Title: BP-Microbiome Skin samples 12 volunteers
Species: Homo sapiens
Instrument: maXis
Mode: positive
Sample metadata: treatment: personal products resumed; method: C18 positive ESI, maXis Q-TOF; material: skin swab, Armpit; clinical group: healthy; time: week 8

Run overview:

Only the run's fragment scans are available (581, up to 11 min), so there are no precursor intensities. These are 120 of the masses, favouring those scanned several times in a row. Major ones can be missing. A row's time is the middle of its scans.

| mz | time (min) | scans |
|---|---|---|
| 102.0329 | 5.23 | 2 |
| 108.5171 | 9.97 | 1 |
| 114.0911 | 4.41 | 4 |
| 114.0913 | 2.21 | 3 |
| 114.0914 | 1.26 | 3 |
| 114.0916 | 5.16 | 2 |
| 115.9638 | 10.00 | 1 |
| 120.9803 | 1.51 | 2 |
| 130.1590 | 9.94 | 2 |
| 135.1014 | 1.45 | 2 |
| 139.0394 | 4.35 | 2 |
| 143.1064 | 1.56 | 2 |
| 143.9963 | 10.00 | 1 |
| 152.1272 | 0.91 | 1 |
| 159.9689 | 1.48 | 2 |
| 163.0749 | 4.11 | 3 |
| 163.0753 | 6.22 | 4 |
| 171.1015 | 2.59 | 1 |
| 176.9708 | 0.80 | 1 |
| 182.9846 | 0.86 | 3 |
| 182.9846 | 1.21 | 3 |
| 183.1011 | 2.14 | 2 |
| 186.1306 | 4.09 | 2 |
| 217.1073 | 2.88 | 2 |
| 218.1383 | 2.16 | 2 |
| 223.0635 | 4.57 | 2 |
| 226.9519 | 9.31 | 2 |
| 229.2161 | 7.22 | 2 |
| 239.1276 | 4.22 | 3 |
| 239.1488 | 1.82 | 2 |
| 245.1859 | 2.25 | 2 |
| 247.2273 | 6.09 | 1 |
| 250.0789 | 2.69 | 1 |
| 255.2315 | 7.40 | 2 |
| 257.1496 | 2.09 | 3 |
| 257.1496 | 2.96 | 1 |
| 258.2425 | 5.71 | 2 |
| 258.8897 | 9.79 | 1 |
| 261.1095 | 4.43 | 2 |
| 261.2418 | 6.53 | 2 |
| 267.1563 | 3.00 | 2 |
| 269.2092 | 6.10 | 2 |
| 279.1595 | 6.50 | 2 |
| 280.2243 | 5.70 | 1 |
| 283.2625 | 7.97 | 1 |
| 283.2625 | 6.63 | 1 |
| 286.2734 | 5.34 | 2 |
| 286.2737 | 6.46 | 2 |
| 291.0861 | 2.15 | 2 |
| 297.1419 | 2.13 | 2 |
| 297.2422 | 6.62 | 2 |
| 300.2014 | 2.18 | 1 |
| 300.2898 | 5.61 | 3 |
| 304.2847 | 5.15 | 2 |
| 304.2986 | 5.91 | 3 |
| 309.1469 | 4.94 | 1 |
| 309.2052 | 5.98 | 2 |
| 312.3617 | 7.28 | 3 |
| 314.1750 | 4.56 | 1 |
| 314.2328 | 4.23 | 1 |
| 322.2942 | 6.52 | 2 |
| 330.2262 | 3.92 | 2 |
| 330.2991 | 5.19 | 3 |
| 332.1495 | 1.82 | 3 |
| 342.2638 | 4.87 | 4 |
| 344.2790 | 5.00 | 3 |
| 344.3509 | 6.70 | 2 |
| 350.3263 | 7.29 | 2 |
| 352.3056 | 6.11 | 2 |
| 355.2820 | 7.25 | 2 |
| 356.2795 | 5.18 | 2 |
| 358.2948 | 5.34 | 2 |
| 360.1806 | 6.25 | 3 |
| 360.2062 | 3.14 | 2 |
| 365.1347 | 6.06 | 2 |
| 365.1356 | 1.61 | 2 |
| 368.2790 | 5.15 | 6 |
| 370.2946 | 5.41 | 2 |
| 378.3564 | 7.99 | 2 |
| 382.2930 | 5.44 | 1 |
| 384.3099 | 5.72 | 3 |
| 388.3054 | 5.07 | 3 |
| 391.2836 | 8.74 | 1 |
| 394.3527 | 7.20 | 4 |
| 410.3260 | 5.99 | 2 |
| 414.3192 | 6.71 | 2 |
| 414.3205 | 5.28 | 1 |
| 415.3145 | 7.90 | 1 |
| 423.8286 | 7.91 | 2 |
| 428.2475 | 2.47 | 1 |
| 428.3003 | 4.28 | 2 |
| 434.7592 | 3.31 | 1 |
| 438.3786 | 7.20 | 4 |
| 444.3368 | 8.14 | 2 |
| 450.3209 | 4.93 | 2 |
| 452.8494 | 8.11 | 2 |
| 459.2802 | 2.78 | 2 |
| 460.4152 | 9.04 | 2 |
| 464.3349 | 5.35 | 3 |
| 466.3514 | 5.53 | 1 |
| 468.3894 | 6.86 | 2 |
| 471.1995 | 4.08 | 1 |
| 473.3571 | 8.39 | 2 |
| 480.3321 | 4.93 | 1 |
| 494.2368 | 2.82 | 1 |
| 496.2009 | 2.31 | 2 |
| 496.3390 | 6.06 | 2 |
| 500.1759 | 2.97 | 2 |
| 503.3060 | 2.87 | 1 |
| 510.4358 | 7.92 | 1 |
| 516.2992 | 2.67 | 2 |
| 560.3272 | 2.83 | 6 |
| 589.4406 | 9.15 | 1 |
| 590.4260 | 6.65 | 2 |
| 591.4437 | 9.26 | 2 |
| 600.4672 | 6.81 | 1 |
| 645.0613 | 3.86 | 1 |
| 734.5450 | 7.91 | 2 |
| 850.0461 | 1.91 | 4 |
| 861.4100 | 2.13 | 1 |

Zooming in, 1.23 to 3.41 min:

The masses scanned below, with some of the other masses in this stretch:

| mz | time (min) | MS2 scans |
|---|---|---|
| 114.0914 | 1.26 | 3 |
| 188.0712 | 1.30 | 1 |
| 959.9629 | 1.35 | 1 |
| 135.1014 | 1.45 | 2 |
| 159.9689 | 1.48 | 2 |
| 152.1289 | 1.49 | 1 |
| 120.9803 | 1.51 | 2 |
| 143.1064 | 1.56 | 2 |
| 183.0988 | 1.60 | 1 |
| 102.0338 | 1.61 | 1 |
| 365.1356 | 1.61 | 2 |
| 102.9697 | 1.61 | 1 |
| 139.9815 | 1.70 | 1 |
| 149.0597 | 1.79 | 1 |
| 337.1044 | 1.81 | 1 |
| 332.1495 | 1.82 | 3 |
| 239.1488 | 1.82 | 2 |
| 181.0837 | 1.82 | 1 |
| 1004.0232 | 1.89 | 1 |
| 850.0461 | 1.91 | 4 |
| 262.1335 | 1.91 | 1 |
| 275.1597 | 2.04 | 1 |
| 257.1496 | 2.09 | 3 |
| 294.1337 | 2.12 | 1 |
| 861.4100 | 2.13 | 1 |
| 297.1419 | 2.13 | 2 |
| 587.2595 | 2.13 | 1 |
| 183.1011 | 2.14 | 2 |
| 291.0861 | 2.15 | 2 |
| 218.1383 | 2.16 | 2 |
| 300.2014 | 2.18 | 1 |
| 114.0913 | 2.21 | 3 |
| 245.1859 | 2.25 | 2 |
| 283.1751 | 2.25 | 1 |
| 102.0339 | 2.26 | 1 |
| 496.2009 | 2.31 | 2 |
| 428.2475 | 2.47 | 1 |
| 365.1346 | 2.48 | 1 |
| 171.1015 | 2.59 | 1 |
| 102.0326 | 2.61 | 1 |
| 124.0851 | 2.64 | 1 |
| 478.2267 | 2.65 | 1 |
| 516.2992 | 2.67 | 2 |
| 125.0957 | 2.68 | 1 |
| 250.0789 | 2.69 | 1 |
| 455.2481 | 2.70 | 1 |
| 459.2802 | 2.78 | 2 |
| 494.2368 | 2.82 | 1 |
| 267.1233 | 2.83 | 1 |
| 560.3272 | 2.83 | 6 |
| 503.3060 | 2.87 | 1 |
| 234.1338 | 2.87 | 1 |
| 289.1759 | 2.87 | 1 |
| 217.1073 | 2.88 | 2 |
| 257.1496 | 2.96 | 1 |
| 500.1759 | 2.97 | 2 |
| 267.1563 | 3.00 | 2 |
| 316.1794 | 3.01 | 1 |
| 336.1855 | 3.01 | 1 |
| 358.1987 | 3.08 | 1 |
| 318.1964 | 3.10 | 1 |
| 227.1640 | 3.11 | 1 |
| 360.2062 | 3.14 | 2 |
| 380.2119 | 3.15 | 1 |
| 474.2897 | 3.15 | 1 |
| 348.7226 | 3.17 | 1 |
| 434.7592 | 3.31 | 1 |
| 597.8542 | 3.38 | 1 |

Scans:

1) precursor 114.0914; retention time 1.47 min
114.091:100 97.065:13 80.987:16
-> The ion is C6H12NO+. A better scan would help confirm this.

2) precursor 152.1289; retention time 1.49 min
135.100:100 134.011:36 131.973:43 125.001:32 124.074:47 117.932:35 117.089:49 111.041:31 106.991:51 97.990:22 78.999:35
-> The ion is C6H18NO3+. A better scan would help confirm this. Some main peaks are unassigned, so the spectrum may be mixed.

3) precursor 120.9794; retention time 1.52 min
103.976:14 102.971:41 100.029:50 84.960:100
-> Likely inorganic or metal-containing ion. Estimated probability 0.80.

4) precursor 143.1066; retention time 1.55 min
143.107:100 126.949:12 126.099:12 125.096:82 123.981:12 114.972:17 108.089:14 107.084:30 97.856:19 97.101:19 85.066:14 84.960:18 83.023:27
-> The ion is C8H15O2+. A better scan would help confirm this.

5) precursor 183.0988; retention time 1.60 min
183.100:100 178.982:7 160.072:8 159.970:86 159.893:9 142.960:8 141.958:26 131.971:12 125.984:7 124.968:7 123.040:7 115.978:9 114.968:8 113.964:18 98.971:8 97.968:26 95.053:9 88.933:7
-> Likely inorganic or metal-containing ion. Estimated probability 0.80.

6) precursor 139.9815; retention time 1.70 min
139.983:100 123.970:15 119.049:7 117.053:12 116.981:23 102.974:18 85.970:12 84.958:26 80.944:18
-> Likely inorganic or metal-containing ion. A better scan would help confirm this. Estimated probability 0.75.

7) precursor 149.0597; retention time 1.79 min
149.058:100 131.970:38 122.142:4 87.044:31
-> Ion formula probably C9H9O2+.

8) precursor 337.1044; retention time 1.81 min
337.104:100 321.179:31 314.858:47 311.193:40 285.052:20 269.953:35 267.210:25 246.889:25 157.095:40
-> Ion formula probably C18H18NaO5+. This ion alone may not settle the call. Some main peaks are unassigned, so the spectrum may be mixed.

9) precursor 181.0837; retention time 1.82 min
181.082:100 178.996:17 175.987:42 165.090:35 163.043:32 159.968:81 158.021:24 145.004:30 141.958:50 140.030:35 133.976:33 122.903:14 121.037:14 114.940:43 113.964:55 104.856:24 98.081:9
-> Ion formula probably C8H14NaO3+. This ion alone may not settle the call. Some main peaks are unassigned, so the spectrum may be mixed.

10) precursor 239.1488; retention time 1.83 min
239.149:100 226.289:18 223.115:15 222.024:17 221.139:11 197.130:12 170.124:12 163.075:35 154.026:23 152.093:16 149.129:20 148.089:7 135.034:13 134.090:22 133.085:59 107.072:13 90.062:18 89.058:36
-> The ion is C10H23O6+. A better scan would help confirm this. Some main peaks are unassigned, so the spectrum may be mixed.

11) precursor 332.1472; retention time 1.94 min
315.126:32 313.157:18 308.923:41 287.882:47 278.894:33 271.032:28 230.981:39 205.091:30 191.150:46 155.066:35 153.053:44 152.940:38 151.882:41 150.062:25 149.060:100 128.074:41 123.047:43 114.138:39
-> Ion formula probably C18H22NO5+. A better scan would help confirm this. Some main peaks are unassigned, so the spectrum may be mixed.

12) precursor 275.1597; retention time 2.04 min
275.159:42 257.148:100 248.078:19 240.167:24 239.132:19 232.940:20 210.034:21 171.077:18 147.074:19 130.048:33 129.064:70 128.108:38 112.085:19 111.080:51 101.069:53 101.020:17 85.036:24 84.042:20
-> Ion formula probably C12H23N2O5+.

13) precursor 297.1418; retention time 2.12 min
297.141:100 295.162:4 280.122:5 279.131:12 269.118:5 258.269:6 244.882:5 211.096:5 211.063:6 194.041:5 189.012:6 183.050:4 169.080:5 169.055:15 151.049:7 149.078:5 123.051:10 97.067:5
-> Ion formula probably C12H22N2NaO5+. A better scan would help confirm this.

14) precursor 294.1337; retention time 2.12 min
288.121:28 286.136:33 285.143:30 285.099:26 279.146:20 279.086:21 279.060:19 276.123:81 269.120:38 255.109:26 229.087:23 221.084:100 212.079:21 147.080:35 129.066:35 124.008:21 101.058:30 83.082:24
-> Ion formula probably C15H20NO5+. Some main peaks are unassigned, so the spectrum may be mixed.

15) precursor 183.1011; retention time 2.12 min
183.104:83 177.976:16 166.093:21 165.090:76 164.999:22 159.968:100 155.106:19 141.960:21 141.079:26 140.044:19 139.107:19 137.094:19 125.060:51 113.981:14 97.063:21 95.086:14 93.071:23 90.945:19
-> Precursor loses H2O to 165.090, CO to 155.106. Fragments with one fitting formula: 95.086 C7H11+, 93.071 C7H9+. No confident formula. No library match.

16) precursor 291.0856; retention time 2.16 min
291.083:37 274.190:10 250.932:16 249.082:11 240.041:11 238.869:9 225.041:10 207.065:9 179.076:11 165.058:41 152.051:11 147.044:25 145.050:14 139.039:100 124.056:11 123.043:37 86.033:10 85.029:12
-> The ion is C15H15O6+. Estimated probability 1.00.
Annotated peaks:
291.083 precursor
225.041 C10H9O6+
207.065 C11H11O4+
147.044 C9H7O2+
145.050 C6H9O4+
139.039 C7H7O3+
123.043 C7H7O2+
85.029 C4H5O2+
Chance of each structure for C15H14O6 [M+H]+:
epicatechin, Oc1cc(O)c2c(c1)OC(c1ccc(O)c(O)c1)C(O)C2, p=21%
2-(2,3-dihydroxyphenyl)-3,4-dihydro-2H-chromene-3,5,7-triol, Oc1cc(O)c2c(c1)OC(c1cccc(O)c1O)C(O)C2, p=9%
Robinetinidol, Oc1ccc2c(c1)OC(c1cc(O)c(O)c(O)c1)C(O)C2, p=5%
3`,4,4`,5,7-Pentahydroxyflavan, Oc1cc(O)c2c(c1)OC(c1ccc(O)c(O)c1)CC2O, p=3%
not listed, p=62%

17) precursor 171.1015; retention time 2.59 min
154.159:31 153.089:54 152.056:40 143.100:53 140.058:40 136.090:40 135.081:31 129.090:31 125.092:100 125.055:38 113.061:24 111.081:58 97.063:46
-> Likely formula C9H14O3 ([M+H]+, ion C9H15O3+). Some main peaks are unassigned, so the spectrum may be mixed.

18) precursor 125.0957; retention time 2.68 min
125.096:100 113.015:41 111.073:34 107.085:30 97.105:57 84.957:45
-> Ion formula probably C8H13O+.

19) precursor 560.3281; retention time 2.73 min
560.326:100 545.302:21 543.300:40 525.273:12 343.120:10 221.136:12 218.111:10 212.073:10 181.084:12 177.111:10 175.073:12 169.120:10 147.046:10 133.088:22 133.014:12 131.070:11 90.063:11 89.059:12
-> The ion is C24H50NO13+. A better scan would help confirm this. Estimated probability 0.97.
Annotated peaks:
560.326 precursor
543.300 C24H47O13+
343.120 C12H23O11+
221.136 C10H21O5+
181.084 C10H13O3+
177.111 C8H17O4+
133.014 C4H5O5+
131.070 C6H11O3+
89.059 C4H9O2+

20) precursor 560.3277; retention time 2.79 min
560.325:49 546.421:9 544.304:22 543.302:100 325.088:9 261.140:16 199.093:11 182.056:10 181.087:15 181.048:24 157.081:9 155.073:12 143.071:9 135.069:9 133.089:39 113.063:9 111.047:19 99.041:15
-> The ion is C24H50NO13+. A better scan would help confirm this. Estimated probability 0.97.
Annotated peaks:
560.325 precursor
543.302 C24H47O13+
181.087 C10H13O3+
181.048 C9H9O4+
143.071 C7H11O3+

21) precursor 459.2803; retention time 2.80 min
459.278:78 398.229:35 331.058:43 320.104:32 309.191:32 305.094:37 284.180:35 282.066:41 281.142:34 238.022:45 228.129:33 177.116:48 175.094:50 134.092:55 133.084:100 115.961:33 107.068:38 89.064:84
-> Likely decaethylene glycol, OCCOCCOCCOCCOCCOCCOCCOCCOCCOCCO (C20H42O11, [M+H]+). Some main peaks are unassigned, so the spectrum may be mixed.

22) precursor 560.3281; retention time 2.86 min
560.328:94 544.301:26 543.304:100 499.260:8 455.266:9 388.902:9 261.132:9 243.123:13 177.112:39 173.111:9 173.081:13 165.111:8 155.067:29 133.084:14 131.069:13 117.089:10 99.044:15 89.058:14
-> Likely formula C24H46O13 ([M+NH4]+, ion C24H50NO13+). A better scan would help confirm this. Estimated probability 0.90.
Annotated peaks:
560.328 precursor
543.304 C24H47O13+
261.132 C12H21O6+
243.123 C12H19O5+
177.112 C8H17O4+
173.081 C8H13O4+
165.111 C7H17O4+
133.084 C6H13O3+
131.069 C6H11O3+
117.089 C6H13O2+
99.044 C5H7O2+
89.058 C4H9O2+

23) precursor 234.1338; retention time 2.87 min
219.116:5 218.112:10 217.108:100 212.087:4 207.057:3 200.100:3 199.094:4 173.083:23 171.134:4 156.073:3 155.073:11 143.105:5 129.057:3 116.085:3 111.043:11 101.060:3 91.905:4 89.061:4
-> Tentatively Lactone G (AA-DEG), O=C1CCCCC(=O)OCCOCCO1 (C10H16O5, [M+NH4]+). A better scan would help confirm this. Estimated probability 0.60.
Annotated peaks:
217.108 C10H17O5+
111.043 C6H7O2+
Chance of each structure for C10H16O5 [M+NH4]+:
Lactone G (AA-DEG), O=C1CCCCC(=O)OCCOCCO1, p=60%
6-(2-ethenoxyethoxy)-6-oxohexanoic acid, C=COCCOC(=O)CCCCC(=O)O, p=3%
not listed, p=37%

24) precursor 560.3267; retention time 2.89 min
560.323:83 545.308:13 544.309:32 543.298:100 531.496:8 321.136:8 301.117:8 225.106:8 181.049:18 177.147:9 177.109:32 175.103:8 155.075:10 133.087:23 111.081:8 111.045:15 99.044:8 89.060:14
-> Likely formula C24H46O13 ([M+NH4]+, ion C24H50NO13+). A better scan would help confirm this. Estimated probability 0.84.
Annotated peaks:
560.323 precursor
543.298 C24H47O13+
181.049 C9H9O4+
177.147 C9H21O3+
133.087 C6H13O3+
111.081 C7H11O+
111.045 C6H7O2+
99.044 C5H7O2+
89.060 C4H9O2+

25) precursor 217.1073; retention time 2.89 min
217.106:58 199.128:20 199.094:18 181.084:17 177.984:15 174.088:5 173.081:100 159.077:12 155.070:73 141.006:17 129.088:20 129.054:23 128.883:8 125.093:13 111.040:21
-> Elutes with scan 23, and the two masses fit one molecule, C10H16O5, as [M+NH4]+ there and [M+H]+ here. Tentatively Lactone G (AA-DEG), O=C1CCCCC(=O)OCCOCCO1 (C10H16O5, [M+H]+). A better scan would help confirm this. Estimated probability 0.58.
Annotated peaks:
217.106 precursor
181.084 C10H13O3+
173.081 C8H13O4+
155.070 C8H11O3+
129.054 C6H9O3+
Chance of each structure for C10H16O5 [M+H]+:
Lactone G (AA-DEG), O=C1CCCCC(=O)OCCOCCO1, p=58%
not listed, p=42%

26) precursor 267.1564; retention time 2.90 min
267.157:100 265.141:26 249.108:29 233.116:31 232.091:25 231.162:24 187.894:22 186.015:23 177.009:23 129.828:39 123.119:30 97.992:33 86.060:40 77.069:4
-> Ion formula probably C15H23O4+. A better scan would help confirm this. Some main peaks are unassigned, so the spectrum may be mixed.

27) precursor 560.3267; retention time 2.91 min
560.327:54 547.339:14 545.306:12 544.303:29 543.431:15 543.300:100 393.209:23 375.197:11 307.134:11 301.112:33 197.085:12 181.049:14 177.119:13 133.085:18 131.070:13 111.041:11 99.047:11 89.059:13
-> Likely formula C24H46O13 ([M+NH4]+, ion C24H50NO13+). A better scan would help confirm this. Estimated probability 0.84.
Annotated peaks:
560.327 precursor
543.300 C24H47O13+
307.134 C20H19O3+
301.112 C10H21O10+
181.049 C9H9O4+
133.085 C6H13O3+
131.070 C6H11O3+
89.059 C4H9O2+

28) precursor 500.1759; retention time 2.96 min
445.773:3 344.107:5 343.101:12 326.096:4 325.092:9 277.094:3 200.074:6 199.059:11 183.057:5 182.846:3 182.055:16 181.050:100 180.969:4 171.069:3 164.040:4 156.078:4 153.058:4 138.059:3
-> Likely formula C22H26O12 ([M+NH4]+, ion C22H30NO12+). Estimated probability 0.94. Likely class: Tannins.
Annotated peaks:
343.101 C15H19O9+
325.092 C15H17O8+
199.059 C9H11O5+
181.050 C9H9O4+
Chance of each structure for C22H26O12 [M+NH4]+:
4-Hydroxy-2-methoxyphenol 1-O-(6-O-syringoyl)glucoside, COc1cc(O)ccc1OC1OC(COC(=O)c2cc(OC)c(O)c(OC)c2)C(O)C(O)C1O, p=23%
COc1cc(OC2OC(COC(=O)c3cc(OC)c(O)c(OC)c3)C(O)C(O)C2O)ccc1O, p=12%
not listed, p=65%

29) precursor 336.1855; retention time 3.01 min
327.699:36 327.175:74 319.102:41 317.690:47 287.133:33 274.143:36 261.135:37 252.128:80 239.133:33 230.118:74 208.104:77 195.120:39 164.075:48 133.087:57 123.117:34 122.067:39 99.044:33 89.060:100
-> Fragments with one fitting formula: 123.117 C9H15+, 89.060 C4H9O2+. Commonly read as 89.060 (polyethylene glycol unit), though other structures fit. No confident formula. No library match.

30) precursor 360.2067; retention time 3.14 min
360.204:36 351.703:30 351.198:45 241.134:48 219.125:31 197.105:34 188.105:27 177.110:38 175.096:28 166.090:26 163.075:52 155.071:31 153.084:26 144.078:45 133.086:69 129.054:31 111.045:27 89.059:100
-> Fragments with one fitting formula: 89.059 C4H9O2+. Commonly read as 89.059 (polyethylene glycol unit), though other structures fit. No confident formula. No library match.

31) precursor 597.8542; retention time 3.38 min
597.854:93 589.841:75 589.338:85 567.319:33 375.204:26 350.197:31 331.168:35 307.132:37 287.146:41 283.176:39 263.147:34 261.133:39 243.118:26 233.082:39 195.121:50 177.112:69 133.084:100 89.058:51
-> Fragments with one fitting formula: 89.058 C4H9O2+. Commonly read as 89.058 (polyethylene glycol unit), though other structures fit. No confident formula. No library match.

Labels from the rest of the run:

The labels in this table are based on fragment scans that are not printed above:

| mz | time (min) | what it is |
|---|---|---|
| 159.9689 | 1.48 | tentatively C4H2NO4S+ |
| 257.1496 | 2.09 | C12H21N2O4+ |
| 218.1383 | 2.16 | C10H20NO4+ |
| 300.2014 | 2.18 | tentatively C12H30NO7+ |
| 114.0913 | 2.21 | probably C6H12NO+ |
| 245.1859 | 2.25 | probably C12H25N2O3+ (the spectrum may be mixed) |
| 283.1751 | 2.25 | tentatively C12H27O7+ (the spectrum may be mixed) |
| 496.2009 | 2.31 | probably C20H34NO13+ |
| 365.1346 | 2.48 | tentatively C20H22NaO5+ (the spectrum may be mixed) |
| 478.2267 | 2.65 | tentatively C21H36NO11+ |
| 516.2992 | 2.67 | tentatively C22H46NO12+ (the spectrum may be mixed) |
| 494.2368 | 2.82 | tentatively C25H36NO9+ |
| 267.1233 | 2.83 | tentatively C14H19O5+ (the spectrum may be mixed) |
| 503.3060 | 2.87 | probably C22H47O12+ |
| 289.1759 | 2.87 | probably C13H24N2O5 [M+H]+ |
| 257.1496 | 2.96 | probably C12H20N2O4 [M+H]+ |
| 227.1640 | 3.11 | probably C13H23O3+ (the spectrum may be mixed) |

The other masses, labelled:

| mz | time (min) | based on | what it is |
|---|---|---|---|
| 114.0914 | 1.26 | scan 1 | probably C6H12NO+ |
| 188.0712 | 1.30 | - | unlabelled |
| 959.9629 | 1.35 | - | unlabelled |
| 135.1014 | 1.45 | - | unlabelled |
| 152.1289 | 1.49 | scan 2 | probably C6H18NO3+ (the spectrum may be mixed) |
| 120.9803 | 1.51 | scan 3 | probably an inorganic or metal-containing ion |
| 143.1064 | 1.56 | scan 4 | probably C8H15O2+ |
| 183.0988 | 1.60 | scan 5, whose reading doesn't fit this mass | unlabelled |
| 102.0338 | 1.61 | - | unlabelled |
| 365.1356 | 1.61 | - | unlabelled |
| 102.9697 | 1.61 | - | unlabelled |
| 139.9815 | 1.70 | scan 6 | probably an inorganic or metal-containing ion |
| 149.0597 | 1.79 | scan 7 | tentatively C9H9O2+ |
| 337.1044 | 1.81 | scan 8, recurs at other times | tentatively C18H18NaO5+ (the spectrum may be mixed) (perhaps background, or a peak's tail) |
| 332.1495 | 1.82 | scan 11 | tentatively C18H22NO5+ (the spectrum may be mixed) |
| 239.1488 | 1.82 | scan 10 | probably C10H23O6+ (the spectrum may be mixed) |
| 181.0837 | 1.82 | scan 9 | tentatively C8H14NaO3+ (the spectrum may be mixed) |
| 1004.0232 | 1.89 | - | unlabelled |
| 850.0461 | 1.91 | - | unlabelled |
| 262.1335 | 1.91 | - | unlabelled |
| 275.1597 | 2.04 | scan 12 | tentatively C12H23N2O5+ |
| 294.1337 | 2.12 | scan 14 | tentatively C15H20NO5+ (the spectrum may be mixed) |
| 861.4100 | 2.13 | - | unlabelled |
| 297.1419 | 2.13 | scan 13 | tentatively C12H22N2NaO5+ |
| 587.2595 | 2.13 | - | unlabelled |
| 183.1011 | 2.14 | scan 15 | unlabelled |
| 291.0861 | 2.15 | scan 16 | C15H15O6+ |
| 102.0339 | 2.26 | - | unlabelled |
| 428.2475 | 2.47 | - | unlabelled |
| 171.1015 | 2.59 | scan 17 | probably C9H14O3 [M+H]+ (the spectrum may be mixed) |
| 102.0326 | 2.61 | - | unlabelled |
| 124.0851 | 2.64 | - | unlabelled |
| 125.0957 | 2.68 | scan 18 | tentatively C8H13O+ |
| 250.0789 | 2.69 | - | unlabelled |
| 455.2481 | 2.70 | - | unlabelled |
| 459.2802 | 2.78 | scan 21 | likely decaethylene glycol, C20H42O11 [M+H]+ (the spectrum may be mixed), usually a lab contaminant |
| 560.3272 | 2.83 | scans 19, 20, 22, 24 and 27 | probably C24H46O13 [M+NH4]+ |
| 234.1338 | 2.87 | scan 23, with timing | probably [M+NH4]+ of the molecule that gives 217.1073 (tentatively Lactone G (AA-DEG)), usually a lab contaminant |
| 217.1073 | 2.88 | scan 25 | tentatively Lactone G (AA-DEG), C10H16O5 [M+H]+, usually a lab contaminant |
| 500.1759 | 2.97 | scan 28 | probably C22H26O12 [M+NH4]+ |
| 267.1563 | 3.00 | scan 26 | tentatively C15H23O4+ (the spectrum may be mixed) |
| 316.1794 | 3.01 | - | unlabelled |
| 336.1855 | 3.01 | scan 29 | unlabelled |
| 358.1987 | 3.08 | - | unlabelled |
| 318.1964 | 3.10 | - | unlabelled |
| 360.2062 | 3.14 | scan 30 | unlabelled |
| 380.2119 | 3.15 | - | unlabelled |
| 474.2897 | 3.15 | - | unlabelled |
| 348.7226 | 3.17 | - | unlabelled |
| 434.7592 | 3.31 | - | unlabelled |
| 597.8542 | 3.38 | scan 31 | unlabelled |

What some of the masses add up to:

- At 2.88 min, 2 masses probably come from one molecule, tentatively Lactone G (AA-DEG) (C10H16O5), usually a lab contaminant: 217.1073 [M+H]+ and 234.1338 [M+NH4]+.